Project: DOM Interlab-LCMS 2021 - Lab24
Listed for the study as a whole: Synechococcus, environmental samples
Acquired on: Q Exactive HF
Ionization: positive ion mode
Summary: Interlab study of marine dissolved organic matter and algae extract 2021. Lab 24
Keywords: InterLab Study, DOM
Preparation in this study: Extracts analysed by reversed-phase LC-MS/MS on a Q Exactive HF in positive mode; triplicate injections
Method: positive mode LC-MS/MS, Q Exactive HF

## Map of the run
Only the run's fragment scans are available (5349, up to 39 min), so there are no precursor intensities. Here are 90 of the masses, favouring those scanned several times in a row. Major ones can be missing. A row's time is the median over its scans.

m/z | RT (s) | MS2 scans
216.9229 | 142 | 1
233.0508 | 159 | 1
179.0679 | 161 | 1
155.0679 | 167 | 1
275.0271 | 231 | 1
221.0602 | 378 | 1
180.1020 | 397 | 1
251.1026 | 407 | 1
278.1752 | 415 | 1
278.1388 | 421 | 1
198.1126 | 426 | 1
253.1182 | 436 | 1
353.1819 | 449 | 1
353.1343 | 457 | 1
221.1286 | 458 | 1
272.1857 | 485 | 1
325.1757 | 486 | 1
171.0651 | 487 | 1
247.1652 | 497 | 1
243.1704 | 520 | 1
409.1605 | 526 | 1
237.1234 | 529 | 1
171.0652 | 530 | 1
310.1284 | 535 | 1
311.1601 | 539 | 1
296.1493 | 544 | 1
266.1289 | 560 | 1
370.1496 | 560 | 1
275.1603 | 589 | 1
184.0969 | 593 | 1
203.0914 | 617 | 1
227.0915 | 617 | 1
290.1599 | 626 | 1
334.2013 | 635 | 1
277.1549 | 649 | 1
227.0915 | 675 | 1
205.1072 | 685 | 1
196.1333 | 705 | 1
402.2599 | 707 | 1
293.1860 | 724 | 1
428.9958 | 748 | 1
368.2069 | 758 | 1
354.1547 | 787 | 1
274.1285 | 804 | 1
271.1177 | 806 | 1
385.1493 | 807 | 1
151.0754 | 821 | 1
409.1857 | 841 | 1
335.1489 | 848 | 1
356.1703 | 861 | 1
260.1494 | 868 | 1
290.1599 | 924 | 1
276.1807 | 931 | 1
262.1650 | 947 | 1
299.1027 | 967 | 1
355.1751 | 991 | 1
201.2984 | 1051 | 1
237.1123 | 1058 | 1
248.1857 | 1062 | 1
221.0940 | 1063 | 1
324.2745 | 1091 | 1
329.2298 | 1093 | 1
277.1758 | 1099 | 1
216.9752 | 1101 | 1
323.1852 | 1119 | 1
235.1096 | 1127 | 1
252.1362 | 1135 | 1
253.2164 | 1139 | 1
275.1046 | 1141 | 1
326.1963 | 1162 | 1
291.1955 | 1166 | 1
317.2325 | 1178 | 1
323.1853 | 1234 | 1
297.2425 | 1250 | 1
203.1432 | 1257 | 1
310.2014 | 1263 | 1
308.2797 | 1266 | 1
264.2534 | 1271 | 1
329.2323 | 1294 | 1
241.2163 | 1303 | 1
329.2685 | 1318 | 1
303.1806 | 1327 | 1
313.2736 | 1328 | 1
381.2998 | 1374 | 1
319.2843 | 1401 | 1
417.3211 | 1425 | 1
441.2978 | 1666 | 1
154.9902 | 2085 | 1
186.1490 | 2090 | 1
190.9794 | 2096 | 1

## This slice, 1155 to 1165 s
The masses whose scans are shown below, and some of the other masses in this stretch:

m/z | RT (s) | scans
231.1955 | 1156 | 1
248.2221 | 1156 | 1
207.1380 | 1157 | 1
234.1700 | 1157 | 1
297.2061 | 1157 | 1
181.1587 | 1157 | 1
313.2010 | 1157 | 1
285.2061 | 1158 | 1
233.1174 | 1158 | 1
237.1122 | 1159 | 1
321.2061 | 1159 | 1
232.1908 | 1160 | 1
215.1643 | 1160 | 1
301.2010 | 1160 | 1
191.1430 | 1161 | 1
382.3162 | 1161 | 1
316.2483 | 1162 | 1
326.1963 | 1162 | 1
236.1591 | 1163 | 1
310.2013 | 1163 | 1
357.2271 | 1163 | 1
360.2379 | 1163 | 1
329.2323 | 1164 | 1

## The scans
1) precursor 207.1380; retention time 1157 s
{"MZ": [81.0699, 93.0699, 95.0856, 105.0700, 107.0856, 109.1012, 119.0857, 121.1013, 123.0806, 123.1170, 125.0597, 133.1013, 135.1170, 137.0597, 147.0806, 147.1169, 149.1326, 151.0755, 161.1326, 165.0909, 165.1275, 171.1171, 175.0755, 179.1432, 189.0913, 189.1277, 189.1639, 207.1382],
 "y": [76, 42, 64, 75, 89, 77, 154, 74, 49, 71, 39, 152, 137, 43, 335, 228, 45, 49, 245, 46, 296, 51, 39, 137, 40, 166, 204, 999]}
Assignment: The ion is C13H19O2+. Estimated probability 1.00.
Peak formulas, by exact mass:
m/z 81.0699 C6H9+
m/z 93.0699 C7H9+
m/z 95.0856 C7H11+
m/z 105.0700 C8H9+
m/z 107.0856 C8H11+
m/z 109.1012 C8H13+ (loss of C5H6O2)
m/z 119.0857 C9H11+ (loss of C4H8O2)
m/z 121.1013 C9H13+ (loss of C4H6O2)
m/z 123.0806 C8H11O+ (loss of C5H8O)
m/z 123.1170 C9H15+ (loss of C4H4O2)
m/z 125.0597 C7H9O2+ (loss of C6H10)
m/z 133.1013 C10H13+ (loss of C3H6O2)
m/z 135.1170 C10H15+ (loss of C3H4O2)
m/z 137.0597 C8H9O2+ (loss of C5H10)
m/z 147.0806 C10H11O+ (loss of C3H8O)
m/z 147.1169 C11H15+ (loss of C2H4O2)
m/z 149.1326 C11H17+ (loss of C2H2O2)
m/z 151.0755 C9H11O2+ (loss of C4H8)
m/z 161.1326 C12H17+ (loss of CH2O2)
m/z 165.0909 C10H13O2+ (loss of C3H6)
m/z 165.1275 C11H17O+ (loss of C2H2O)
m/z 171.1171 C13H15+ (loss of 2 H2O)
m/z 179.1432 C12H19O+ (loss of CO)
m/z 189.1277 C13H17O+ (loss of H2O)
m/z 207.1382 C13H19O2+ (precursor)

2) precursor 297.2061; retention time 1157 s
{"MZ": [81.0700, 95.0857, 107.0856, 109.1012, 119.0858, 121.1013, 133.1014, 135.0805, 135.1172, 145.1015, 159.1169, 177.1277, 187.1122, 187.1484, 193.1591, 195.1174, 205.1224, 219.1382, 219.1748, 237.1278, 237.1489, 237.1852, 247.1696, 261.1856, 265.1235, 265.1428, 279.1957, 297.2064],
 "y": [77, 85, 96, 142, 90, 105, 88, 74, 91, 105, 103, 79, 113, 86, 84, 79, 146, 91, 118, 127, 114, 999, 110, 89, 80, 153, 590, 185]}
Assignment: The ion is C17H29O4+. Estimated probability 0.99.
Peak formulas, by exact mass:
m/z 81.0700 C6H9+
m/z 95.0857 C7H11+
m/z 107.0856 C8H11+
m/z 109.1012 C8H13+
m/z 119.0858 C9H11+
m/z 121.1013 C9H13+
m/z 133.1014 C10H13+
m/z 135.0805 C9H11O+
m/z 135.1172 C10H15+
m/z 145.1015 C11H13+
m/z 159.1169 C12H15+
m/z 177.1277 C12H17O+
m/z 187.1484 C14H19+
m/z 193.1591 C13H21O+
m/z 195.1174 C15H15+
m/z 219.1382 C14H19O2+
m/z 219.1748 C15H23O+ (loss of C2H6O3)
m/z 237.1489 C14H21O3+ (loss of C3H8O)
m/z 237.1852 C15H25O2+ (loss of C2H4O2)
m/z 247.1696 C16H23O2+
m/z 261.1856 C17H25O2+ (loss of 2 H2O)
m/z 279.1957 C17H27O3+ (loss of H2O)
m/z 297.2064 C17H29O4+ (precursor)

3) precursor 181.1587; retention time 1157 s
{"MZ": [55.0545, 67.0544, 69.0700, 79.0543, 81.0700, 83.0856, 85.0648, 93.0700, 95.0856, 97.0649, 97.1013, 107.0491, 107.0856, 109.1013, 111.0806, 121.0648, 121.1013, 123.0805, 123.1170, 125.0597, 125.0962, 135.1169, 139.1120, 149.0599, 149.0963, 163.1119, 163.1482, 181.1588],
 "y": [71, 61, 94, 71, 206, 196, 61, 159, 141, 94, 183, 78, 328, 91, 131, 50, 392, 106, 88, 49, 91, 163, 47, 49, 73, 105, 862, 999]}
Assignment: The ion is C12H21O+. Estimated probability 1.00.
Peak formulas, by exact mass:
m/z 55.0545 C4H7+
m/z 67.0544 C5H7+
m/z 69.0700 C5H9+
m/z 79.0543 C6H7+
m/z 81.0700 C6H9+
m/z 83.0856 C6H11+ (loss of C6H10O)
m/z 85.0648 C5H9O+ (loss of C7H12)
m/z 93.0700 C7H9+ (loss of C5H12O)
m/z 95.0856 C7H11+ (loss of C5H10O)
m/z 97.0649 C6H9O+ (loss of C6H12)
m/z 97.1013 C7H13+ (loss of C5H8O)
m/z 107.0856 C8H11+ (loss of C4H10O)
m/z 109.1013 C8H13+ (loss of C4H8O)
m/z 111.0806 C7H11O+ (loss of C5H10)
m/z 121.1013 C9H13+ (loss of C3H8O)
m/z 123.0805 C8H11O+ (loss of C4H10)
m/z 123.1170 C9H15+ (loss of C3H6O)
m/z 125.0962 C8H13O+ (loss of C4H8)
m/z 135.1169 C10H15+ (loss of C2H6O)
m/z 139.1120 C9H15O+ (loss of C3H6)
m/z 163.1482 C12H19+ (loss of H2O)
m/z 181.1588 C12H21O+ (precursor)

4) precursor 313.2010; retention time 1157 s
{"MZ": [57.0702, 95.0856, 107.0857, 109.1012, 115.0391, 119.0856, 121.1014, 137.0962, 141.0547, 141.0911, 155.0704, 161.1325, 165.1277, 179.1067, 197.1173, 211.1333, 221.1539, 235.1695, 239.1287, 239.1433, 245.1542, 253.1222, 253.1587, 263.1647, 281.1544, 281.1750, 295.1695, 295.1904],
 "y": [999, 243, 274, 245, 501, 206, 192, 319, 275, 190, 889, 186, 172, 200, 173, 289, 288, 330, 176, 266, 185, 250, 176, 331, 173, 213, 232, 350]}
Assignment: Tentative composition C17H29O5+. Estimated probability 0.75.
Peak formulas, by exact mass:
m/z 57.0702 C4H9+
m/z 95.0856 C7H11+
m/z 107.0857 C8H11+
m/z 109.1012 C8H13+
m/z 115.0391 C5H7O3+
m/z 119.0856 C9H11+
m/z 121.1014 C9H13+
m/z 137.0962 C9H13O+
m/z 141.0547 C7H9O3+
m/z 141.0911 C8H13O2+
m/z 155.0704 C8H11O3+
m/z 161.1325 C12H17+
m/z 165.1277 C11H17O+
m/z 179.1067 C11H15O2+
m/z 197.1173 C11H17O3+
m/z 211.1333 C12H19O3+
m/z 221.1539 C14H21O2+ (loss of C3H8O3)
m/z 235.1695 C15H23O2+ (loss of C2H6O3)
m/z 239.1287 C13H19O4+ (loss of C4H10O)
m/z 245.1542 C16H21O2+
m/z 263.1647 C16H23O3+
m/z 281.1750 C16H25O4+ (loss of CH4O)
m/z 295.1904 C17H27O4+ (loss of H2O)

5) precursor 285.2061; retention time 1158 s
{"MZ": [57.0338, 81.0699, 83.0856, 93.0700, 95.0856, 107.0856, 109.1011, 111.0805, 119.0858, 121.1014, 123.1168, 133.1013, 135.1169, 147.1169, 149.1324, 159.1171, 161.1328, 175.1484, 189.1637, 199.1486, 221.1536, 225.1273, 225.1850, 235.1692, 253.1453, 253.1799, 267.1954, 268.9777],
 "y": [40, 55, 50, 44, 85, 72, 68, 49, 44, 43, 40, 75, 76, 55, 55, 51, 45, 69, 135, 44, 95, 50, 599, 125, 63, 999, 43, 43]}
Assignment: C16H29O4+; most likely C16H28O4 as [M+H]+. No structure assigned. Estimated probability 0.92.
Peak formulas, by exact mass:
m/z 57.0338 C3H5O+
m/z 81.0699 C6H9+
m/z 83.0856 C6H11+
m/z 93.0700 C7H9+
m/z 95.0856 C7H11+
m/z 107.0856 C8H11+
m/z 109.1011 C8H13+
m/z 111.0805 C7H11O+
m/z 119.0858 C9H11+
m/z 121.1014 C9H13+
m/z 133.1013 C10H13+
m/z 135.1169 C10H15+
m/z 147.1169 C11H15+
m/z 149.1324 C11H17+
m/z 175.1484 C13H19+
m/z 189.1637 C14H21+
m/z 199.1486 C15H19+
m/z 221.1536 C14H21O2+
m/z 225.1850 C14H25O2+ (loss of C2H4O2)
m/z 235.1692 C15H23O2+
m/z 253.1799 C15H25O3+ (loss of CH4O)
m/z 267.1954 C16H27O3+ (loss of H2O)

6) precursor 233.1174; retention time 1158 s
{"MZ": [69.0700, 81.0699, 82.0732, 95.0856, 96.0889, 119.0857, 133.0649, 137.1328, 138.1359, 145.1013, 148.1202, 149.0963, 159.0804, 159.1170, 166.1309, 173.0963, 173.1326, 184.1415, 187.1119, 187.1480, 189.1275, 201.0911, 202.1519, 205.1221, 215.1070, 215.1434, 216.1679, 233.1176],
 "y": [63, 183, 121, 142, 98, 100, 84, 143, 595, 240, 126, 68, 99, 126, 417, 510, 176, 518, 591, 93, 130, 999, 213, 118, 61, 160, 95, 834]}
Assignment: The ion is C14H17O3+. Estimated probability 1.00.
Peak formulas, by exact mass:
m/z 69.0700 C5H9+
m/z 81.0699 C6H9+
m/z 95.0856 C7H11+
m/z 119.0857 C9H11+
m/z 133.0649 C9H9O+
m/z 145.1013 C11H13+ (loss of C3H4O3)
m/z 149.0963 C10H13O+ (loss of C4H4O2)
m/z 159.0804 C11H11O+ (loss of C3H6O2)
m/z 159.1170 C12H15+ (loss of C2H2O3)
m/z 173.0963 C12H13O+ (loss of C2H4O2)
m/z 187.1119 C13H15O+ (loss of CH2O2)
m/z 189.1275 C13H17O+ (loss of CO2)
m/z 201.0911 C13H13O2+ (loss of CH4O)
m/z 205.1221 C13H17O2+ (loss of CO)
m/z 215.1070 C14H15O2+ (loss of H2O)
m/z 233.1176 C14H17O3+ (precursor)

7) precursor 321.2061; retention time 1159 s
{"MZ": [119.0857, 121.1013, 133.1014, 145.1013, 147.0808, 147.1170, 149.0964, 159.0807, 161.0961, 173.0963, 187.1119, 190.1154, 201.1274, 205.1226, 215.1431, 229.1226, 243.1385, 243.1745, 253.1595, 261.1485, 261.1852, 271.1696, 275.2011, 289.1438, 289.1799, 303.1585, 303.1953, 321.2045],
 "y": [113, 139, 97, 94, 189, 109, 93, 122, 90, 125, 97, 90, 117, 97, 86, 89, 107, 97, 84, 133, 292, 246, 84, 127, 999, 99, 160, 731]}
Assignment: The ion is C19H29O4+. Estimated probability 1.00.
Peak formulas, by exact mass:
m/z 119.0857 C9H11+
m/z 121.1013 C9H13+
m/z 133.1014 C10H13+
m/z 145.1013 C11H13+
m/z 147.0808 C10H11O+
m/z 147.1170 C11H15+
m/z 149.0964 C10H13O+
m/z 159.0807 C11H11O+
m/z 161.0961 C11H13O+
m/z 173.0963 C12H13O+
m/z 187.1119 C13H15O+
m/z 201.1274 C14H17O+
m/z 205.1226 C13H17O2+
m/z 215.1431 C15H19O+
m/z 243.1385 C16H19O2+
m/z 243.1745 C17H23O+ (loss of C2H6O3)
m/z 253.1595 C18H21O+
m/z 261.1485 C16H21O3+ (loss of C3H8O)
m/z 261.1852 C17H25O2+ (loss of C2H4O2)
m/z 271.1696 C18H23O2+
m/z 275.2011 C18H27O2+ (loss of CH2O2)
m/z 289.1799 C18H25O3+ (loss of CH4O)
m/z 303.1953 C19H27O3+ (loss of H2O)
m/z 321.2045 C19H29O4+ (precursor)

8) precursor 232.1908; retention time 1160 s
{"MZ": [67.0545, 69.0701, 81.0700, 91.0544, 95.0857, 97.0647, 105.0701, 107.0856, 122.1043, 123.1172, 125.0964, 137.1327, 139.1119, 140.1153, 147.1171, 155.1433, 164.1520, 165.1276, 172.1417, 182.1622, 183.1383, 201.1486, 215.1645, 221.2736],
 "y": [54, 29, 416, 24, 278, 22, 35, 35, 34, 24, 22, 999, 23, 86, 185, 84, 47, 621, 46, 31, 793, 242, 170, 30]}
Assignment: The ion is C12H26NO3+. Estimated probability 1.00. Likely class: Fatty Acyls.
Peak formulas, by exact mass:
m/z 67.0545 C5H7+
m/z 81.0700 C6H9+
m/z 95.0857 C7H11+
m/z 137.1327 C10H17+
m/z 147.1171 C11H15+
m/z 155.1433 C10H19O+ (loss of C2H7NO2)
m/z 165.1276 C11H17O+
m/z 183.1383 C11H19O2+
m/z 201.1486 C11H21O3+ (loss of CH5N)
m/z 215.1645 C12H23O3+ (loss of NH3)

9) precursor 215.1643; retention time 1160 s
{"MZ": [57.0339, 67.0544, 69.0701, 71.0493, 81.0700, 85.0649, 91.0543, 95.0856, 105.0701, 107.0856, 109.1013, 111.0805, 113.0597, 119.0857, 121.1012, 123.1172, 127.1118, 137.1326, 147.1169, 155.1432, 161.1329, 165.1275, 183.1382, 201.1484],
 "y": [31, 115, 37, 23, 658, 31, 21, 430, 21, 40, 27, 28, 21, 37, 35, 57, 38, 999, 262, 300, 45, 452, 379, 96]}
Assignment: The ion is C12H23O3+. Estimated probability 1.00.
Peak formulas, by exact mass:
m/z 67.0544 C5H7+
m/z 81.0700 C6H9+
m/z 95.0856 C7H11+
m/z 123.1172 C9H15+ (loss of C3H8O3)
m/z 137.1326 C10H17+ (loss of C2H6O3)
m/z 147.1169 C11H15+
m/z 155.1432 C10H19O+ (loss of C2H4O2)
m/z 161.1329 C12H17+ (loss of 3 H2O)
m/z 165.1275 C11H17O+
m/z 183.1382 C11H19O2+ (loss of CH4O)
m/z 201.1484 C11H21O3+ (loss of CH2)

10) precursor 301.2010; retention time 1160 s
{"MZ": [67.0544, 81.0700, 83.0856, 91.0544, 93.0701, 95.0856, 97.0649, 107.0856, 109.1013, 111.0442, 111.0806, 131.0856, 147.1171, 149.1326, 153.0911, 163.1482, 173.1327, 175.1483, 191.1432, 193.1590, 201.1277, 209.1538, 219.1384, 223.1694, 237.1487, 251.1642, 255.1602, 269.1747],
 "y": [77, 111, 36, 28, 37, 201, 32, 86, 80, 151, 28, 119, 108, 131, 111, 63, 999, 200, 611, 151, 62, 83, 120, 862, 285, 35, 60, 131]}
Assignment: C16H29O5+; most likely C16H28O5 as [M+H]+. No structure assigned. Estimated probability 0.95.
Peak formulas, by exact mass:
m/z 67.0544 C5H7+
m/z 81.0700 C6H9+
m/z 95.0856 C7H11+
m/z 107.0856 C8H11+
m/z 109.1013 C8H13+
m/z 111.0442 C6H7O2+
m/z 131.0856 C10H11+
m/z 147.1171 C11H15+
m/z 149.1326 C11H17+
m/z 153.0911 C9H13O2+
m/z 163.1482 C12H19+
m/z 173.1327 C13H17+
m/z 175.1483 C13H19+
m/z 191.1432 C13H19O+
m/z 193.1590 C13H21O+
m/z 201.1277 C14H17O+
m/z 209.1538 C13H21O2+ (loss of C3H8O3)
m/z 219.1384 C14H19O2+
m/z 223.1694 C14H23O2+ (loss of C2H6O3)
m/z 237.1487 C14H21O3+
m/z 255.1602 C14H23O4+ (loss of C2H6O)
m/z 269.1747 C15H25O4+ (loss of CH4O)

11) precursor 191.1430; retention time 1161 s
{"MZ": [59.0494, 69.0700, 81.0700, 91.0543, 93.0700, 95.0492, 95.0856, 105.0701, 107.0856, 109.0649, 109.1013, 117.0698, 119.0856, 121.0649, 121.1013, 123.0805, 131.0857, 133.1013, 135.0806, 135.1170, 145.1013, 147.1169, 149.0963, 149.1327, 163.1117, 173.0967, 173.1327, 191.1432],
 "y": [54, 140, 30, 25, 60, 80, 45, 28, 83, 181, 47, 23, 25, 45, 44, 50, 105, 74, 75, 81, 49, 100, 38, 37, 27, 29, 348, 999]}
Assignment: The ion is C13H19O+. Estimated probability 1.00.
Peak formulas, by exact mass:
m/z 59.0494 C3H7O+
m/z 69.0700 C5H9+
m/z 81.0700 C6H9+
m/z 91.0543 C7H7+
m/z 93.0700 C7H9+ (loss of C6H10O)
m/z 95.0492 C6H7O+ (loss of C7H12)
m/z 95.0856 C7H11+ (loss of C6H8O)
m/z 105.0701 C8H9+ (loss of C5H10O)
m/z 107.0856 C8H11+ (loss of C5H8O)
m/z 109.0649 C7H9O+ (loss of C6H10)
m/z 109.1013 C8H13+ (loss of C5H6O)
m/z 117.0698 C9H9+ (loss of C4H10O)
m/z 119.0856 C9H11+ (loss of C4H8O)
m/z 121.0649 C8H9O+ (loss of C5H10)
m/z 121.1013 C9H13+ (loss of C4H6O)
m/z 123.0805 C8H11O+ (loss of C5H8)
m/z 131.0857 C10H11+ (loss of C3H8O)
m/z 133.1013 C10H13+ (loss of C3H6O)
m/z 135.0806 C9H11O+ (loss of C4H8)
m/z 135.1170 C10H15+ (loss of C3H4O)
m/z 145.1013 C11H13+ (loss of C2H6O)
m/z 147.1169 C11H15+ (loss of C2H4O)
m/z 149.0963 C10H13O+ (loss of C3H6)
m/z 149.1327 C11H17+ (loss of C2H2O)
m/z 163.1117 C11H15O+ (loss of C2H4)
m/z 173.1327 C13H17+ (loss of H2O)
m/z 191.1432 C13H19O+ (precursor)

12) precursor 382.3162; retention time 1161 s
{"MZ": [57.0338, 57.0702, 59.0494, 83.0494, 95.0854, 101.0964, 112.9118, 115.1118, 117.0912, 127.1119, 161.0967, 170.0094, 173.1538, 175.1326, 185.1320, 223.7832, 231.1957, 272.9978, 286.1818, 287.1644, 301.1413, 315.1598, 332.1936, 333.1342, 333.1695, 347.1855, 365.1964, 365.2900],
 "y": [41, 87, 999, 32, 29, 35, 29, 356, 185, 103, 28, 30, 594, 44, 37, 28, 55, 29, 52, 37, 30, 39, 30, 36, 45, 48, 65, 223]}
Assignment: C19H44NO6+; most likely C19H40O6 as [M+NH4]+. No structure assigned. Estimated probability 0.95. Likely class: Organooxygen compounds.
Possible structures for C19H40O6 [M+NH4]+ (probability):
5,8,11,14-tetramethyl-4,7,10,13,16-pentaoxaicosan-2-ol, CCCCOCC(C)OCC(C)OCC(C)OCC(C)OCC(C)O: 0.21
CCCCOC(C)COC(C)COC(C)COC(C)COC(C)CO: 0.10
CC(C)COC(C)COC(C)COC(C)COC(C)COC(C)CO: 0.06
something else: 0.63
Peak formulas, by exact mass:
m/z 57.0338 C3H5O+
m/z 57.0702 C4H9+
m/z 59.0494 C3H7O+
m/z 115.1118 C7H15O+
m/z 117.0912 C6H13O2+
m/z 127.1119 C8H15O+
m/z 173.1538 C10H21O2+
m/z 175.1326 C9H19O3+
m/z 365.2900 C19H41O6+ (loss of NH3)

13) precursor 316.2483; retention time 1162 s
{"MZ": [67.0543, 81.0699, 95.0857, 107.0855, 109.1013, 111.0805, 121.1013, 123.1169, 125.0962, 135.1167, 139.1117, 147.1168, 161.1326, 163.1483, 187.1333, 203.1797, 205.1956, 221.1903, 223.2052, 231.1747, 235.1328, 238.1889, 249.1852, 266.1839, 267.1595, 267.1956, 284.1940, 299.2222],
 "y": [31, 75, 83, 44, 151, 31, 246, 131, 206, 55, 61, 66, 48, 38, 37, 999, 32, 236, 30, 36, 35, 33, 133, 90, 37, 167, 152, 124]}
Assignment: The ion is C17H34NO4+. Estimated probability 1.00.
Peak formulas, by exact mass:
m/z 81.0699 C6H9+
m/z 95.0857 C7H11+
m/z 107.0855 C8H11+
m/z 109.1013 C8H13+
m/z 121.1013 C9H13+
m/z 123.1169 C9H15+
m/z 125.0962 C8H13O+
m/z 135.1167 C10H15+
m/z 139.1117 C9H15O+
m/z 147.1168 C11H15+
m/z 161.1326 C12H17+
m/z 203.1797 C15H23+
m/z 221.1903 C15H25O+
m/z 249.1852 C16H25O2+
m/z 267.1956 C16H27O3+
m/z 299.2222 C17H31O4+ (loss of NH3)

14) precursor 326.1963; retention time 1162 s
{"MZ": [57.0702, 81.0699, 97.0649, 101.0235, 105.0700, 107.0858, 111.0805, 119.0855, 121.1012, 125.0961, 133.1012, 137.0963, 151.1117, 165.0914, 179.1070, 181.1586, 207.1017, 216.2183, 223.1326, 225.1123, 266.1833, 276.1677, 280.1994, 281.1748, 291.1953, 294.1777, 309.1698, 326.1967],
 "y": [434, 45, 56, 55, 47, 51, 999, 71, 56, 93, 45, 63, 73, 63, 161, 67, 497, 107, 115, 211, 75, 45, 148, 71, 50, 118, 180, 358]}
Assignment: Tentative composition C17H28NO5+. Estimated probability 0.88.
Peak formulas, by exact mass:
m/z 57.0702 C4H9+
m/z 81.0699 C6H9+
m/z 97.0649 C6H9O+
m/z 101.0235 C4H5O3+
m/z 105.0700 C8H9+
m/z 107.0858 C8H11+
m/z 111.0805 C7H11O+
m/z 119.0855 C9H11+
m/z 121.1012 C9H13+
m/z 125.0961 C8H13O+
m/z 133.1012 C10H13+
m/z 137.0963 C9H13O+
m/z 151.1117 C10H15O+
m/z 165.0914 C10H13O2+
m/z 179.1070 C11H15O2+
m/z 181.1586 C12H21O+
m/z 207.1017 C12H15O3+
m/z 223.1326 C13H19O3+
m/z 225.1123 C12H17O4+
m/z 281.1748 C16H25O4+ (loss of CH3NO)
m/z 309.1698 C17H25O5+ (loss of NH3)
m/z 326.1967 C17H28NO5+ (precursor)

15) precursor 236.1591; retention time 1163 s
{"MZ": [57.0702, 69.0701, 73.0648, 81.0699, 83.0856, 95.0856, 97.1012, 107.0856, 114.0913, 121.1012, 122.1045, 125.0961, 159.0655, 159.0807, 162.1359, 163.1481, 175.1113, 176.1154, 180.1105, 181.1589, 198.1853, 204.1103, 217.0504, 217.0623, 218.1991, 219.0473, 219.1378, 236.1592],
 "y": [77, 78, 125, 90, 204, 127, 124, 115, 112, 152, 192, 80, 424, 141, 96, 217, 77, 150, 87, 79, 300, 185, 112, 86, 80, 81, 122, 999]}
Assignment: Fragments with one fitting formula: 163.1481 C12H19+, 114.0913 C6H12NO+, 73.0648 C4H9O+, 69.0701 C5H9+, 57.0702 C4H9+.

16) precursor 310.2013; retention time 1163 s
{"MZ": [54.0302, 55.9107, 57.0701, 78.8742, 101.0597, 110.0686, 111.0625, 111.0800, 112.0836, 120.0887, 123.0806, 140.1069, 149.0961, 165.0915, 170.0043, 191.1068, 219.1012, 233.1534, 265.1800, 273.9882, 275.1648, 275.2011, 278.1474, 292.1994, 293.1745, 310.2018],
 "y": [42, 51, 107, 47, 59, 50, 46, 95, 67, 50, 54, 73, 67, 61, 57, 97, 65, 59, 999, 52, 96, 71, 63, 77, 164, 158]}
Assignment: The ion is C17H28NO4+. Estimated probability 0.97.
Peak formulas, by exact mass:
m/z 57.0701 C4H9+
m/z 101.0597 C5H9O2+
m/z 111.0800 C7H11O+
m/z 123.0806 C8H11O+
m/z 140.1069 C8H14NO+
m/z 149.0961 C10H13O+
m/z 165.0915 C10H13O2+
m/z 191.1068 C12H15O2+
m/z 233.1534 C15H21O2+ (loss of C2H7NO2)
m/z 265.1800 C16H25O3+ (loss of CH3NO)
m/z 275.1648 C17H23O3+ (loss of H2O + NH3)
m/z 293.1745 C17H25O4+ (loss of NH3)
m/z 310.2018 C17H28NO4+ (precursor)

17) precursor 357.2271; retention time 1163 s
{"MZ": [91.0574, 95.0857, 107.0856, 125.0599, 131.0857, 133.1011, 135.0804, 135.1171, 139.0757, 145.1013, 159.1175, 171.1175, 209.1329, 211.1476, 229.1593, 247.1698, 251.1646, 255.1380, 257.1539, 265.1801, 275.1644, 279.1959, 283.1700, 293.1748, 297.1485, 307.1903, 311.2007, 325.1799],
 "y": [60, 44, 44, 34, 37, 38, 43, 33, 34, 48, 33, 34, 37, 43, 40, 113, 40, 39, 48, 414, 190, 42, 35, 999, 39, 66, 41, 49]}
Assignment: C19H33O6+; most likely C19H32O6 as [M+H]+. No structure assigned. Estimated probability 0.93.
Peak formulas, by exact mass:
m/z 95.0857 C7H11+
m/z 107.0856 C8H11+
m/z 135.0804 C9H11O+
m/z 145.1013 C11H13+
m/z 211.1476 C16H19+
m/z 247.1698 C16H23O2+
m/z 257.1539 C17H21O2+
m/z 265.1801 C16H25O3+ (loss of C3H8O3)
m/z 275.1644 C17H23O3+
m/z 279.1959 C17H27O3+ (loss of C2H6O3)
m/z 293.1748 C17H25O4+
m/z 307.1903 C18H27O4+

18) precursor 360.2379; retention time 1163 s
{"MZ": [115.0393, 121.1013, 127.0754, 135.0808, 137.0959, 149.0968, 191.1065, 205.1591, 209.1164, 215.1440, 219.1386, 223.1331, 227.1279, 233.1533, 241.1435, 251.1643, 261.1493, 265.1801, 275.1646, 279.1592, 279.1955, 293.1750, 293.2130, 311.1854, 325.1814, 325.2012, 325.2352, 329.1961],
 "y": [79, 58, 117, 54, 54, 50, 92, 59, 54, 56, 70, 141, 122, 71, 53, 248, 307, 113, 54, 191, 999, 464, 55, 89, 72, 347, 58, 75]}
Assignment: C18H34NO6+; most likely C18H30O6 as [M+NH4]+. No structure assigned. Estimated probability 0.92.
Peak formulas, by exact mass:
m/z 115.0393 C5H7O3+
m/z 121.1013 C9H13+
m/z 127.0754 C7H11O2+
m/z 135.0808 C9H11O+
m/z 137.0959 C9H13O+
m/z 149.0968 C10H13O+
m/z 191.1065 C12H15O2+
m/z 215.1440 C15H19O+
m/z 227.1279 C12H19O4+
m/z 233.1533 C15H21O2+
m/z 241.1435 C13H21O4+
m/z 251.1643 C15H23O3+
m/z 261.1493 C16H21O3+
m/z 265.1801 C16H25O3+
m/z 275.1646 C17H23O3+
m/z 279.1592 C16H23O4+
m/z 279.1955 C17H27O3+
m/z 293.1750 C17H25O4+
m/z 311.1854 C17H27O5+
m/z 325.2012 C18H29O5+ (loss of H2O + NH3)
m/z 329.1961 C17H29O6+ (loss of CH5N)

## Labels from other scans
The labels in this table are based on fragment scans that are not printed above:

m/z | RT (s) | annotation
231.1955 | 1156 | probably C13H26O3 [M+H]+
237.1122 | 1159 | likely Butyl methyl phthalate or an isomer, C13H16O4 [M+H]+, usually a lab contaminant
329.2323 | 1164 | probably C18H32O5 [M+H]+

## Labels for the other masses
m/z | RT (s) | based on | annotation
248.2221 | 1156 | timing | probably [M+NH4]+ of the molecule that gives 231.1955 (C13H26O3)
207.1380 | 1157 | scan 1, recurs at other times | C13H19O2+ (perhaps background, or a peak's tail)
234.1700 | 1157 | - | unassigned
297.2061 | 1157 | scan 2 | C17H29O4+
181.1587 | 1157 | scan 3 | C12H21O+
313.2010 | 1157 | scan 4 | tentatively C17H29O5+
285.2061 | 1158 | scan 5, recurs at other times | probably C16H28O4 [M+H]+ (perhaps background, or a peak's tail)
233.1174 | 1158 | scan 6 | C14H17O3+
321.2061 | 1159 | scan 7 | C19H29O4+
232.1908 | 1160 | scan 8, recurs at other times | C12H26NO3+ (perhaps background, or a peak's tail)
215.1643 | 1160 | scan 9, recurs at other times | C12H23O3+ (perhaps background, or a peak's tail)
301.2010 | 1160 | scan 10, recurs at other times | probably C16H28O5 [M+H]+ (perhaps background, or a peak's tail)
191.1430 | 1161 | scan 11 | C13H19O+
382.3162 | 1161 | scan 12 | probably C19H40O6 [M+NH4]+
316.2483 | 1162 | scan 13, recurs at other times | C17H34NO4+ (perhaps background, or a peak's tail)
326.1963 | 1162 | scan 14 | tentatively C17H28NO5+
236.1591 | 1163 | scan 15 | unassigned
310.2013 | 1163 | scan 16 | C17H28NO4+
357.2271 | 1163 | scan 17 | probably C19H32O6 [M+H]+
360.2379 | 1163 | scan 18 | probably C18H30O6 [M+NH4]+

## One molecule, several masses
- At 1156 s, 2 masses probably come from one molecule, C13H26O3: 231.1955 [M+H]+ and 248.2221 [M+NH4]+.